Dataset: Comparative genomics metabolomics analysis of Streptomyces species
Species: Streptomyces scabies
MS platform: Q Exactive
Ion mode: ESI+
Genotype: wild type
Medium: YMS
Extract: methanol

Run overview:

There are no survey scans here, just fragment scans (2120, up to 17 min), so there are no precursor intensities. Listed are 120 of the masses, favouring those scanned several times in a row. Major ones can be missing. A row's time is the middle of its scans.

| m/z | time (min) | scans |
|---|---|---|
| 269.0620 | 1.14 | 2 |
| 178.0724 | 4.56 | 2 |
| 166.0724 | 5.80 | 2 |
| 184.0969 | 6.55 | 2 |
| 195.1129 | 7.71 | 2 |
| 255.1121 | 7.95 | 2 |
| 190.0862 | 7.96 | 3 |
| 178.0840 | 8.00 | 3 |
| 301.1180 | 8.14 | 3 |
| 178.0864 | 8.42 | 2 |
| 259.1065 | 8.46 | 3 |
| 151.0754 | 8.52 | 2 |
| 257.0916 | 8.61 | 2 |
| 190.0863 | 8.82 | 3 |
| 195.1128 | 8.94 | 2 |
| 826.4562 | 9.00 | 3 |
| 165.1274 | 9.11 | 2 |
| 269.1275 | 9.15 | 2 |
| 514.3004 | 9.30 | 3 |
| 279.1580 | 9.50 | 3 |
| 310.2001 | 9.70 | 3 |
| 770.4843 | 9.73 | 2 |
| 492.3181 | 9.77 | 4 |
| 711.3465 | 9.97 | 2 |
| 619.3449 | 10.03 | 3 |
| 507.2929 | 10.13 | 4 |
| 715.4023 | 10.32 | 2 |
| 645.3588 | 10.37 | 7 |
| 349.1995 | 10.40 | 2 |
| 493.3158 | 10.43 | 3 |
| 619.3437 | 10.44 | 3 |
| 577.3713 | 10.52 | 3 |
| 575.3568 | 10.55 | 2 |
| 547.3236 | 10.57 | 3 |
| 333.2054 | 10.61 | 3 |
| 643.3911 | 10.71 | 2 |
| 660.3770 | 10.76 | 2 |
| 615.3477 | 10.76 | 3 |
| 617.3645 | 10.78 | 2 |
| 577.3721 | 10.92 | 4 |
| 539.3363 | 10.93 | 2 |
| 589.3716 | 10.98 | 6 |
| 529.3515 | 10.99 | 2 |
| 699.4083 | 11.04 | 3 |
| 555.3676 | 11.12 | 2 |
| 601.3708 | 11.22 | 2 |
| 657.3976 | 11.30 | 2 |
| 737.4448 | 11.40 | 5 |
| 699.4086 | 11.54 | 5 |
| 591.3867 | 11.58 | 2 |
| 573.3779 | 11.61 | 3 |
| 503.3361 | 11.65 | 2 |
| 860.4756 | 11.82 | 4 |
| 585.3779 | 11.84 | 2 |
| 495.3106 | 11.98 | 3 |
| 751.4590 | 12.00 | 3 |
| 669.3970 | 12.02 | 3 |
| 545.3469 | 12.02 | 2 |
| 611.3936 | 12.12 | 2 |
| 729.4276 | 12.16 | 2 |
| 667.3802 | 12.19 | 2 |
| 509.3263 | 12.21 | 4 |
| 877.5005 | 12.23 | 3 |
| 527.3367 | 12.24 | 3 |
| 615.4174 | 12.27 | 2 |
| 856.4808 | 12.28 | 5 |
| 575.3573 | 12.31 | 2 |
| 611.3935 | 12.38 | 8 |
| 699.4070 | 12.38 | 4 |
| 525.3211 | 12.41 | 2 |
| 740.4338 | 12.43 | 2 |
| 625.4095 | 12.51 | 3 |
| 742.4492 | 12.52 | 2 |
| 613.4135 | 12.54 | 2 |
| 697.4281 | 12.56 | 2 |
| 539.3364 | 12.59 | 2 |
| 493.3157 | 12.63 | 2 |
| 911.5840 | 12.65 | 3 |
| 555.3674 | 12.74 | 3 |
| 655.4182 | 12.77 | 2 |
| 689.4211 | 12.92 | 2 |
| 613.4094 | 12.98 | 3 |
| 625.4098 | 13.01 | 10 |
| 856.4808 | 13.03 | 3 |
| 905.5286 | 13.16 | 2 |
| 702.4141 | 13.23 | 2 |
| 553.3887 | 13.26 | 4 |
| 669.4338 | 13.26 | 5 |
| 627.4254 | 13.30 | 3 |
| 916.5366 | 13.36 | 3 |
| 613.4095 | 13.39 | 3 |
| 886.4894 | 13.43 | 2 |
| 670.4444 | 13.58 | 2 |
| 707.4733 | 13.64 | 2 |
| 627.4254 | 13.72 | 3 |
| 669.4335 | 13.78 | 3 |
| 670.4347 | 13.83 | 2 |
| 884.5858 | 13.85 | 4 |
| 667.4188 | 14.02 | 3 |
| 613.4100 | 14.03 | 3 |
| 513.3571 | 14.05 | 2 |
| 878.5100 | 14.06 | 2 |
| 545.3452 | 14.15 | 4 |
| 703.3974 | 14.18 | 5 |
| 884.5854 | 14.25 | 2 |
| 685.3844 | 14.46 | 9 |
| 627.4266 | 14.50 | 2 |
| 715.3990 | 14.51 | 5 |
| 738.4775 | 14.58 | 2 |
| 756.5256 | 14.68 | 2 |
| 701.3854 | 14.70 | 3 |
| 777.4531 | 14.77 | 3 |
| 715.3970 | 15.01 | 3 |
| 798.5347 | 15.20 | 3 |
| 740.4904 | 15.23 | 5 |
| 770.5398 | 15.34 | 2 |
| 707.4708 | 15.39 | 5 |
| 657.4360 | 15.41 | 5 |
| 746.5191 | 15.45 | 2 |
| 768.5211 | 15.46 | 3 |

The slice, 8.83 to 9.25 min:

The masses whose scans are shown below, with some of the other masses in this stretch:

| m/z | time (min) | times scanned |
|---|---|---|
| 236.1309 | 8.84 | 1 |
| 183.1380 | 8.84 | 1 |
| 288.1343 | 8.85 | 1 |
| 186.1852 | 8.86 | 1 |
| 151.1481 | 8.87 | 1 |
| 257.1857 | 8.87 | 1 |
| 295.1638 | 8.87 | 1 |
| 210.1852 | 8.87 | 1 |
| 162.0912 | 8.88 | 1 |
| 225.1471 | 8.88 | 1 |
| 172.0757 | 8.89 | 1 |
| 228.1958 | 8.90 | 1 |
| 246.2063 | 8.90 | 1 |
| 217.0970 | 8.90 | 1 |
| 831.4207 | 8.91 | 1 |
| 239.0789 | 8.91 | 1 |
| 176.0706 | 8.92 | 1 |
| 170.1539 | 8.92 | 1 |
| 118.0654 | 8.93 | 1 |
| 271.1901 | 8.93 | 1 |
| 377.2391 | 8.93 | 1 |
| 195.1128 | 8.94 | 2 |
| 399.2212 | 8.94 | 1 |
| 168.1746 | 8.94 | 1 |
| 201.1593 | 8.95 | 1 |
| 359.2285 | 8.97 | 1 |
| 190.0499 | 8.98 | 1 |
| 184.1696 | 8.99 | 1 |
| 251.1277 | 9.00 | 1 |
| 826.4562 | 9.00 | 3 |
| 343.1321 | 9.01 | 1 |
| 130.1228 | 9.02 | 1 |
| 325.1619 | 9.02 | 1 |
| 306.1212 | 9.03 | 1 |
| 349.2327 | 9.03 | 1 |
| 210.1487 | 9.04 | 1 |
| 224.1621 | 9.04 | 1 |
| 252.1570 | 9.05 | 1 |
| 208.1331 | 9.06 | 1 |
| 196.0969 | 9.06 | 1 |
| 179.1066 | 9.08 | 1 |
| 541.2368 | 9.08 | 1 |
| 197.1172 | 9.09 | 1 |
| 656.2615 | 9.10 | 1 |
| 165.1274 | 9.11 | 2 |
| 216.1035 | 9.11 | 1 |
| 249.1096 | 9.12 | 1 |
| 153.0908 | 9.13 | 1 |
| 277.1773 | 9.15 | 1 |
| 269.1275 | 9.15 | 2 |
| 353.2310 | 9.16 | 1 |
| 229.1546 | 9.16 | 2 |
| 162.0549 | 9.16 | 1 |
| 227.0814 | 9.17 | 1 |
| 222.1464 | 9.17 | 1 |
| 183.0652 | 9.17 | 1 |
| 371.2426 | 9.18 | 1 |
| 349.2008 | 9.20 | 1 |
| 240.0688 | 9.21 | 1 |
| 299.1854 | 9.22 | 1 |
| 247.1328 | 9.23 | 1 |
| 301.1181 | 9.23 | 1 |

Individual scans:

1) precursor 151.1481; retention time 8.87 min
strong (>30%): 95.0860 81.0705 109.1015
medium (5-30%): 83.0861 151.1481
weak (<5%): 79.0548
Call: Composition C11H19+; not identified further.
Assigned peaks: 79.0548 = C6H7+ (C5H12 lost); 81.0705 = C6H9+ (C5H10 lost); 83.0861 = C6H11+ (C5H8 lost); 95.0860 = C7H11+ (C4H8 lost); 109.1015 = C8H13+ (C3H6 lost); 151.1481 = C11H19+ (precursor)

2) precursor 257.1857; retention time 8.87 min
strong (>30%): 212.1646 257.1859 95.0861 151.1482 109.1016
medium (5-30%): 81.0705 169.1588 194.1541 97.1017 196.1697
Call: C13H25N2O3+; most likely C13H24N2O3 as [M+H]+. No structure assigned. Class: Carboxylic acids and derivatives.
Assigned peaks: 81.0705 = C6H9+; 95.0861 = C7H11+; 97.1017 = C7H13+; 109.1016 = C8H13+; 151.1482 = C11H19+; 169.1588 = C11H21O+ (C2H4N2O2 lost); 194.1541 = C12H20NO+ (CH5NO2 lost); 196.1697 = C12H22NO+ (CH3NO2 lost); 212.1646 = C12H22NO2+ (CH3NO lost); 257.1859 = C13H25N2O3+ (precursor)

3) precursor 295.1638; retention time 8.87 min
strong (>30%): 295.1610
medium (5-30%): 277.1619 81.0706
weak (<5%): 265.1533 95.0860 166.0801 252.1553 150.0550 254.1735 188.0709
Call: Neutral losses: CH2O to 265.1533. Low-mass fragments fit 95.0860 C7H11+.

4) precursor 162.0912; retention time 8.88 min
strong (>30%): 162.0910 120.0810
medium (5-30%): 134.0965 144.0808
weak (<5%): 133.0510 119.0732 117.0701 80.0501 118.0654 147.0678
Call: Composition C10H12NO+; not identified further.
Assigned peaks: 80.0501 = C5H6N+ (C5H6O lost); 117.0701 = C9H9+ (CH3NO lost); 118.0654 = C8H8N+ (C2H4O lost); 120.0810 = C8H10N+ (C2H2O lost); 134.0965 = C9H12N+ (CO lost); 144.0808 = C10H10N+ (H2O lost); 162.0910 = C10H12NO+ (precursor)

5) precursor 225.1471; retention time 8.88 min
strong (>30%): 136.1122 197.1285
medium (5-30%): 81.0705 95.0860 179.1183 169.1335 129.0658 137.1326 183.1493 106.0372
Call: Low-mass fragments fit 169.1335 C9H17N2O+, 137.1326 C10H17+, 95.0860 C7H11+.

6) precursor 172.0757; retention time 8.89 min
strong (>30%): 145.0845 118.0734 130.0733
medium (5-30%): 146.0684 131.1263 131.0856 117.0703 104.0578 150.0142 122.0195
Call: Ion formula probably C11H10NO+. Another ion of the same compound would help confirm this. Much of the strong signal is not assigned to this ion.

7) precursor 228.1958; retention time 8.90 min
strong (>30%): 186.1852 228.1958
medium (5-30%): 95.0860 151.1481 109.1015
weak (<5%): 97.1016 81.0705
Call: C13H26NO2+; most likely C13H25NO2 as [M+H]+. No structure assigned.
Possible structures for C13H25NO2 [M+H]+ (probability): 0.14 N-(9-methyl-8-oxodecyl)acetamide, CC(=O)NCCCCCCCC(=O)C(C)C; 0.13 N-(10-oxoundecyl)acetamide, CC(=O)CCCCCCCCCNC(C)=O; 0.12 CCCC(O)CC1CCCC(CC(C)=O)N1; 0.04 N-(8-oxoundecyl)acetamide, CCCC(=O)CCCCCCCNC(C)=O; 0.57 something else
Assigned peaks: 81.0705 = C6H9+; 95.0860 = C7H11+; 97.1016 = C7H13+; 109.1015 = C8H13+; 151.1481 = C11H19+ (C2H7NO2 lost); 186.1852 = C11H24NO+ (C2H2O lost); 228.1958 = C13H26NO2+ (precursor)

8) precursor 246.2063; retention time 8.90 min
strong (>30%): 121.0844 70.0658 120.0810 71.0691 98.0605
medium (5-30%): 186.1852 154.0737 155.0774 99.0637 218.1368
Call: Composition C13H28NO3+; not identified further.
Assigned peaks: 70.0658 = C4H8N+; 98.0605 = C5H8NO+; 120.0810 = C8H10N+; 186.1852 = C11H24NO+ (C2H4O2 lost)

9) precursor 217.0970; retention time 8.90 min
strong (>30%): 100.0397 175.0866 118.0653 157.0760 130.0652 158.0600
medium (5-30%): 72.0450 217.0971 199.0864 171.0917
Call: [M+H]+ of C12H12N2O2, probably N-Acetyl-beta-oxotryptamine, CC(=O)NCC(=O)c1c[nH]c2ccccc12. Class: Indoles and derivatives.
Possible structures for C12H12N2O2 [M+H]+ (probability): 0.71 N-Acetyl-beta-oxotryptamine, CC(=O)NCC(=O)c1c[nH]c2ccccc12; 0.04 N-[(1S)-1-(1H-indol-3-yl)-2-oxoethyl]acetamide, CC(=O)NC(C=O)c1c[nH]c2ccccc12; 0.25 something else
Assigned peaks: 72.0450 = C3H6NO+; 100.0397 = C4H6NO2+ from *C(=O)CNC(C)=O; 118.0653 = C8H8N+ from *c1c[nH]c2ccccc12; 130.0652 = C9H8N+ indolylmethyl (quinolinium); 157.0760 = C10H9N2+ (C2H4O2 lost); 158.0600 = C10H8NO+ from *CC(=O)c1c[nH]c2ccccc12; 171.0917 = C11H11N2+ (CH2O2 lost); 175.0866 = C10H11N2O+ (C2H2O lost); 199.0864 = C12H11N2O+ (H2O lost); 217.0971 = C12H13N2O2+ (precursor)

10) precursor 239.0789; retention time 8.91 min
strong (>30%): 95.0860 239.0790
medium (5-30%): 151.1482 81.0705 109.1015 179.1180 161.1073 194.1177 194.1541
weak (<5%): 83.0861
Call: Appears at about the same time as scan 9, and the two masses fit one molecule, C12H12N2O2, as [M+H]+ there and [M+Na]+ here. That would make the ion C12H12N2NaO2+.

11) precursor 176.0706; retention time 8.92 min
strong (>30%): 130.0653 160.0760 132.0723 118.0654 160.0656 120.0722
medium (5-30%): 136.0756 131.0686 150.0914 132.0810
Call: C10H10NO2+; most likely C10H9NO2 as [M+H]+. No structure assigned.

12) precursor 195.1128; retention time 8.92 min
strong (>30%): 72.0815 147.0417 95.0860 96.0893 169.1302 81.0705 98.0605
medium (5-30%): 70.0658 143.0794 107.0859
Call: Ion formula probably C10H15N2O2+.
Assigned peaks: 70.0658 = C4H8N+; 72.0815 = C4H10N+; 81.0705 = C6H9+; 95.0860 = C7H11+; 98.0605 = C5H8NO+ (C5H7NO lost); 107.0859 = C8H11+ (C2H4N2O2 lost)

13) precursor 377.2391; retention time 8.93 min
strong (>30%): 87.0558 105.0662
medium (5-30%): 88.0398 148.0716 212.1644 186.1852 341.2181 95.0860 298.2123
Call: Ion formula probably C16H33N4O6+. Class: Carboxylic acids and derivatives.
Assigned peaks: 87.0558 = C3H7N2O+; 88.0398 = C3H6NO2+; 95.0860 = C7H11+; 105.0662 = C3H9N2O2+; 148.0716 = C4H10N3O3+; 186.1852 = C11H24NO+; 212.1644 = C12H22NO2+; 298.2123 = C15H28N3O3+ (CH5NO3 lost); 341.2181 = C16H29N4O4+ (2 H2O lost)

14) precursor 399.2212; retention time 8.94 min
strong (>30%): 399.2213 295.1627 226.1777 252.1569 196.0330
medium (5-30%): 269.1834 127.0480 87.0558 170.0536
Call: Ion formula probably C16H32N4NaO6+.
Assigned peaks: 87.0558 = C3H7N2O+; 127.0480 = C3H8N2NaO2+; 170.0536 = C4H9N3NaO3+; 196.0330 = C5H7N3NaO4+; 226.1777 = C11H25NNaO2+; 252.1569 = C12H23NNaO3+; 399.2213 = C16H32N4NaO6+ (precursor)

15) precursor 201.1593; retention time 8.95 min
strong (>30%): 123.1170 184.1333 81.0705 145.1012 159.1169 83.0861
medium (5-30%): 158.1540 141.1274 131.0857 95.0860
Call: Neutral losses: NH3 to 184.1333, HNCO to 158.1540. Low-mass fragments fit 158.1540 C9H20NO+, 141.1274 C9H17O+, 123.1170 C9H15+, 95.0860 C7H11+, 83.0861 C6H11+, 81.0705 C6H9+.

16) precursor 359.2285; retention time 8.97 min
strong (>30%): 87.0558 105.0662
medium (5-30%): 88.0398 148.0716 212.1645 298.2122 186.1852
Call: Formula candidates: C16H31N4O5+ 0.65. The first would be C16H30N4O5 as [M+H]+. Under C16H31N4O5+: fragments: 298.2122 C15H28N3O3+, 212.1645 C12H22NO2+, 186.1852 C11H24NO+, 148.0716 C4H10N3O3+, 105.0662 C3H9N2O2+, 88.0398 C3H6NO2+, 87.0558 C3H7N2O+.

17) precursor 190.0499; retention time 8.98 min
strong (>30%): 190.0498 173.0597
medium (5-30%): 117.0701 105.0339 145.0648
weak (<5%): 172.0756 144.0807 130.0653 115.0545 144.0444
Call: Composition C10H8NO3+; not identified further.

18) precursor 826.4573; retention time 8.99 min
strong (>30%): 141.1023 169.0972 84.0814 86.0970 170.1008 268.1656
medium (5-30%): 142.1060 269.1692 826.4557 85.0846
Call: Low-mass fragments fit 169.0972 C8H13N2O2+, 141.1023 C7H13N2O+, 86.0970 C5H12N+, 84.0814 C5H10N+. Often a marker: 86.0970 (leucine or isoleucine immonium), 84.0814 (lysine or pipecolate immonium); isomers are possible.

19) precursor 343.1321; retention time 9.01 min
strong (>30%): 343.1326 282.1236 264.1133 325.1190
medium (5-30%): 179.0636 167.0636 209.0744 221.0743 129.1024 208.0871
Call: Low-mass fragments fit 129.1024 C6H13N2O+.

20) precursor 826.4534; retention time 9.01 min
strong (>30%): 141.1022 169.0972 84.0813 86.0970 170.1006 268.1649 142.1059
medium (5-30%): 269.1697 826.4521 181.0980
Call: Low-mass fragments fit 169.0972 C8H13N2O2+, 141.1022 C7H13N2O+, 86.0970 C5H12N+, 84.0813 C5H10N+. Often a marker: 86.0970 (leucine or isoleucine immonium), 84.0813 (lysine or pipecolate immonium); isomers are possible.

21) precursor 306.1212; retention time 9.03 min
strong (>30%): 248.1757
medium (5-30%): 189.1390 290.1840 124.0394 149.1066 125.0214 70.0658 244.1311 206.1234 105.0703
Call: Composition C16H17N3NaO2+; not identified further. Another ion of the same compound would help confirm this. Much of the strong signal is not assigned to this ion.

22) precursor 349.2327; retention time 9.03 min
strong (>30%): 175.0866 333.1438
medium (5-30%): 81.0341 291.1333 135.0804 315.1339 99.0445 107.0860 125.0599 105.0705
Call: Low-mass fragments fit 135.0804 C9H11O+, 125.0599 C7H9O2+, 107.0860 C8H11+, 99.0445 C5H7O2+.

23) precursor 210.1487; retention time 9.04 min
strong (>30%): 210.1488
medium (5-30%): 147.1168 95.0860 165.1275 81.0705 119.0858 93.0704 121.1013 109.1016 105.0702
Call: Composition C12H20NO2+; not identified further.
Assigned peaks: 81.0705 = C6H9+; 93.0704 = C7H9+; 95.0860 = C7H11+; 105.0702 = C8H9+; 109.1016 = C8H13+; 119.0858 = C9H11+ (C3H9NO2 lost); 121.1013 = C9H13+ (C3H7NO2 lost); 147.1168 = C11H15+ (CH5NO2 lost); 165.1275 = C11H17O+ (CH3NO lost); 210.1488 = C12H20NO2+ (precursor)

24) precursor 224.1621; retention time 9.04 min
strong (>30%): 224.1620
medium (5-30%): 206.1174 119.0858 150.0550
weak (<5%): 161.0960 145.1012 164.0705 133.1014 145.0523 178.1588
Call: No annotation.

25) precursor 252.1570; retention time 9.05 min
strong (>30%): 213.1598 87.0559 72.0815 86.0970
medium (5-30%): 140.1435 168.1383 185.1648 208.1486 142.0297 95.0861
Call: Composition C12H23NNaO3+; not identified further. Another ion of the same compound would help confirm this. Much of the strong signal is not assigned to this ion.

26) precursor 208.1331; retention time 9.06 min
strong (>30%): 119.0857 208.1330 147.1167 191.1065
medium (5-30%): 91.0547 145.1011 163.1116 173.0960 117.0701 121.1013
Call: Composition C12H18NO2+; not identified further.
Assigned peaks: 91.0547 = C7H7+; 117.0701 = C9H9+ (C3H9NO2 lost); 119.0857 = C9H11+ (C3H7NO2 lost); 121.1013 = C9H13+ (C3H5NO2 lost); 145.1011 = C11H13+ (CH5NO2 lost); 147.1167 = C11H15+ (CH3NO2 lost); 163.1116 = C11H15O+ (CH3NO lost); 173.0960 = C12H13O+ (H2O + NH3 lost); 191.1065 = C12H15O2+ (NH3 lost); 208.1330 = C12H18NO2+ (precursor)

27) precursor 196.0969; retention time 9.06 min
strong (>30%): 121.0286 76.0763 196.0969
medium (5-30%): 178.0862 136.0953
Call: C10H14NO3+; most likely C10H13NO3 as [M+H]+. No structure assigned. Class: Benzene and substituted derivatives.
Possible structures for C10H13NO3 [M+H]+ (probability): 0.06 2-hydroxy-N-(3-hydroxypropyl)benzamide, O=C(NCCCO)c1ccccc1O (in silico); 0.04 2-hydroxy-N-[(2R)-1-hydroxypropan-2-yl]benzamide, CC(CO)NC(=O)c1ccccc1O; 0.90 something else
Assigned peaks: 76.0763 = C3H10NO+; 121.0286 = C7H5O2+ (C3H9NO lost); 178.0862 = C10H12NO2+ (H2O lost); 196.0969 = C10H14NO3+ (precursor)

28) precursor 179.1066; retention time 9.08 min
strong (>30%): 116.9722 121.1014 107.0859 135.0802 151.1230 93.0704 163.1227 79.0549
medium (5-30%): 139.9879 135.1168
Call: Composition C11H15O2+; not identified further.
Assigned peaks: 79.0549 = C6H7+; 93.0704 = C7H9+ (C4H6O2 lost); 107.0859 = C8H11+ (C3H4O2 lost); 121.1014 = C9H13+ (C2H2O2 lost); 135.0802 = C9H11O+ (C2H4O lost); 135.1168 = C10H15+ (CO2 lost)

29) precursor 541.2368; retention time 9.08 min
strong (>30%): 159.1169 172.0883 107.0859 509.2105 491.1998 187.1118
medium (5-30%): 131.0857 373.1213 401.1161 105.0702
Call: Ion formula probably C29H37N2O6S+.
Assigned peaks: 105.0702 = C8H9+; 107.0859 = C8H11+; 131.0857 = C10H11+; 159.1169 = C12H15+; 172.0883 = C12H12O+•; 187.1118 = C13H15O+; 373.1213 = C19H21N2O4S+; 491.1998 = C28H31N2O4S+; 509.2105 = C28H33N2O5S+ (CH4O lost)

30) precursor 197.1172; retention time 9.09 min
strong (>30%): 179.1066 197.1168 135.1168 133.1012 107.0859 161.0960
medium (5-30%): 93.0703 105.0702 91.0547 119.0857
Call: Level 2: Loliolide | C11H16O3 | [M+H]+ | CC1(C)CC(O)CC2(C)OC(=O)C=C12. (Benzofurans).
Assigned peaks: 91.0547 = C7H7+; 93.0703 = C7H9+; 105.0702 = C8H9+ (C3H8O3 lost); 107.0859 = C8H11+ (C3H6O3 lost); 119.0857 = C9H11+ (C2H6O3 lost); 133.1012 = C10H13+ (CH2O2 + H2O lost); 135.1168 = C10H15+ (CH2O3 lost); 161.0960 = C11H13O+ (2 H2O lost); 179.1066 = C11H15O2+ (H2O lost); 197.1168 = C11H17O3+ (precursor)

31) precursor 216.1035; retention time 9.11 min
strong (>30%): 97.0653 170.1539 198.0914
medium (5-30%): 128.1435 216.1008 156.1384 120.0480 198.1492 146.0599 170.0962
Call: Low-mass fragments fit 170.0962 C12H12N+, 156.1384 C9H18NO+, 146.0599 C9H8NO+, 128.1435 C8H18N+, 97.0653 C6H9O+.

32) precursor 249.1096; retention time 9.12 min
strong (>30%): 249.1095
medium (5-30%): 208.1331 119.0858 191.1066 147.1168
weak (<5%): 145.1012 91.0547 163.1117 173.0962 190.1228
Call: Ion formula probably C12H18NaO4+. This scan alone may not settle the call.
Possible structures for C12H18O4 [M+Na]+ (probability): 0.04 diethyl (1S,2S)-4-methylidenecyclopentane-1,2-dicarboxylate, C=C1CC(C(=O)OCC)C(C(=O)OCC)C1; 0.03 CC12CCCC(=O)C1(O)CC(C(=O)O)CC2; 0.03 CC1(C(=O)O)CCC(C2CCCCC2=O)O1 (in silico); 0.90 something else
Assigned peaks: 91.0547 = C7H7+; 119.0858 = C9H11+; 145.1012 = C11H13+; 147.1168 = C11H15+; 163.1117 = C11H15O+ (CH3NaO3 lost); 173.0962 = C12H13O+; 191.1066 = C12H15O2+; 249.1095 = C12H18NaO4+ (precursor)

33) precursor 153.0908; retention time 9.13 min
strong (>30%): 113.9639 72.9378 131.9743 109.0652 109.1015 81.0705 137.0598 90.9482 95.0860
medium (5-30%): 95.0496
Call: Composition C9H13O2+; not identified further.
Assigned peaks: 81.0705 = C6H9+ (C3H4O2 lost); 95.0496 = C6H7O+ (C3H6O lost); 95.0860 = C7H11+ (C2H2O2 lost); 109.0652 = C7H9O+ (C2H4O lost); 109.1015 = C8H13+ (CO2 lost); 137.0598 = C8H9O2+ (CH4 lost)

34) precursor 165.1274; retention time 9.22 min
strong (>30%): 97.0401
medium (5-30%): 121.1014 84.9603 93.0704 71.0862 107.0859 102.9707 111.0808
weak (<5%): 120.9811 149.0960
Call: Composition C11H17O+; not identified further. Much of the strong signal is not assigned to this ion.

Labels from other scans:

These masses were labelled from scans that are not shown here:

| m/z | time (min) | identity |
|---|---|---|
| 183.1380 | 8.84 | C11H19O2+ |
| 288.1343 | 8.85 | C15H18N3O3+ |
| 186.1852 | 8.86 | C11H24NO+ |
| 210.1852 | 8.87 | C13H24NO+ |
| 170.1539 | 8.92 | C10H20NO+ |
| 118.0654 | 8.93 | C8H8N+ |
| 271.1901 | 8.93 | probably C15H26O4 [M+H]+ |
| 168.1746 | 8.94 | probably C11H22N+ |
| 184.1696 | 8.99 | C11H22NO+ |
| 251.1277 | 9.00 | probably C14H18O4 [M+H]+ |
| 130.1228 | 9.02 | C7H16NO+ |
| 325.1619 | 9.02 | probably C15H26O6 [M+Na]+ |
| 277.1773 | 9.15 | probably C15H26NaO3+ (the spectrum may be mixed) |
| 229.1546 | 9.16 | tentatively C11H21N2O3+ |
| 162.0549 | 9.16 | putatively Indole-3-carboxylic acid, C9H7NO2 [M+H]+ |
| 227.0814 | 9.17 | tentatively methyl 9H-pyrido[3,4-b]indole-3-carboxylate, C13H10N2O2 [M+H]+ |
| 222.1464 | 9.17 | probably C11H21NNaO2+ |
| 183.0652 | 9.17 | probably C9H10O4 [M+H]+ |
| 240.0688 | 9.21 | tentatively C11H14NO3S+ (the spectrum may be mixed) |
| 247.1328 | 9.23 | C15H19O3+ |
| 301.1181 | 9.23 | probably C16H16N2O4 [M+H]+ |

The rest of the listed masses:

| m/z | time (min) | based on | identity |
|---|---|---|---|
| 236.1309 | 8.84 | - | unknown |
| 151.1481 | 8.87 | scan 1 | C11H19+ |
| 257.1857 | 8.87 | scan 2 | probably C13H24N2O3 [M+H]+ |
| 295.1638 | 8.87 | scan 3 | unknown |
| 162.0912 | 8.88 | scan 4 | C10H12NO+ |
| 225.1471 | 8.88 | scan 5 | unknown |
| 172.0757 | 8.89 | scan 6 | tentatively C11H10NO+ (the spectrum may be mixed) |
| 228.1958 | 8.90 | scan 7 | probably C13H25NO2 [M+H]+ |
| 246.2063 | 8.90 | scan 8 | C13H28NO3+ |
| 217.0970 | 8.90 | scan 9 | likely N-Acetyl-beta-oxotryptamine, C12H12N2O2 [M+H]+ |
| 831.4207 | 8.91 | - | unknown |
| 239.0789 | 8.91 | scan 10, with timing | probably [M+Na]+ of the molecule that gives 217.0970 (likely N-Acetyl-beta-oxotryptamine) |
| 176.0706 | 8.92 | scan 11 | probably C10H9NO2 [M+H]+ |
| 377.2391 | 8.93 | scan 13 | tentatively C16H33N4O6+ |
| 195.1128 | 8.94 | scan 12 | tentatively C10H15N2O2+ |
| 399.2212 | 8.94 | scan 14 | tentatively C16H32N4NaO6+ |
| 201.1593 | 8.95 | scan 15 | unknown |
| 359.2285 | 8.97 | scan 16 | unknown |
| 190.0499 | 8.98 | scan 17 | probably C10H8NO3+ |
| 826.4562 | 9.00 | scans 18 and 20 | unknown |
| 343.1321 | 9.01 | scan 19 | unknown |
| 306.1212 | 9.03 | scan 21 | probably C16H17N3NaO2+ (the spectrum may be mixed) |
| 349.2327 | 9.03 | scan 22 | unknown |
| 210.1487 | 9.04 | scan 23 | C12H20NO2+ |
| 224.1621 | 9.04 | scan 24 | unknown |
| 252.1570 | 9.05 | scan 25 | probably C12H23NNaO3+ (the spectrum may be mixed) |
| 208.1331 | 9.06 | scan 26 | C12H18NO2+ |
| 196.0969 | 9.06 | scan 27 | probably C10H13NO3 [M+H]+ |
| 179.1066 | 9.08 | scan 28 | C11H15O2+ |
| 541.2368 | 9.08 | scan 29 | tentatively C29H37N2O6S+ |
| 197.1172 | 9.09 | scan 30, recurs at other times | putatively Loliolide, C11H16O3 [M+H]+ (perhaps background, or a peak's tail) |
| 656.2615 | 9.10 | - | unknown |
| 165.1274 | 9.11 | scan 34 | probably C11H17O+ (the spectrum may be mixed) |
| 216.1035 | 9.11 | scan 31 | unknown |
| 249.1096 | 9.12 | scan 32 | tentatively C12H18NaO4+ |
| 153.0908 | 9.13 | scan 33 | C9H13O2+ |
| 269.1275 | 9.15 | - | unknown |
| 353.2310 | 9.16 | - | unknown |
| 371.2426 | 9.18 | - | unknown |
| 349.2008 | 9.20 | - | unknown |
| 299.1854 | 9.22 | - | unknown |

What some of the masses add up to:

- At 8.90 min, 2 masses probably come from one molecule, likely N-Acetyl-beta-oxotryptamine (C12H12N2O2): 217.0970 [M+H]+ and 239.0789 [M+Na]+.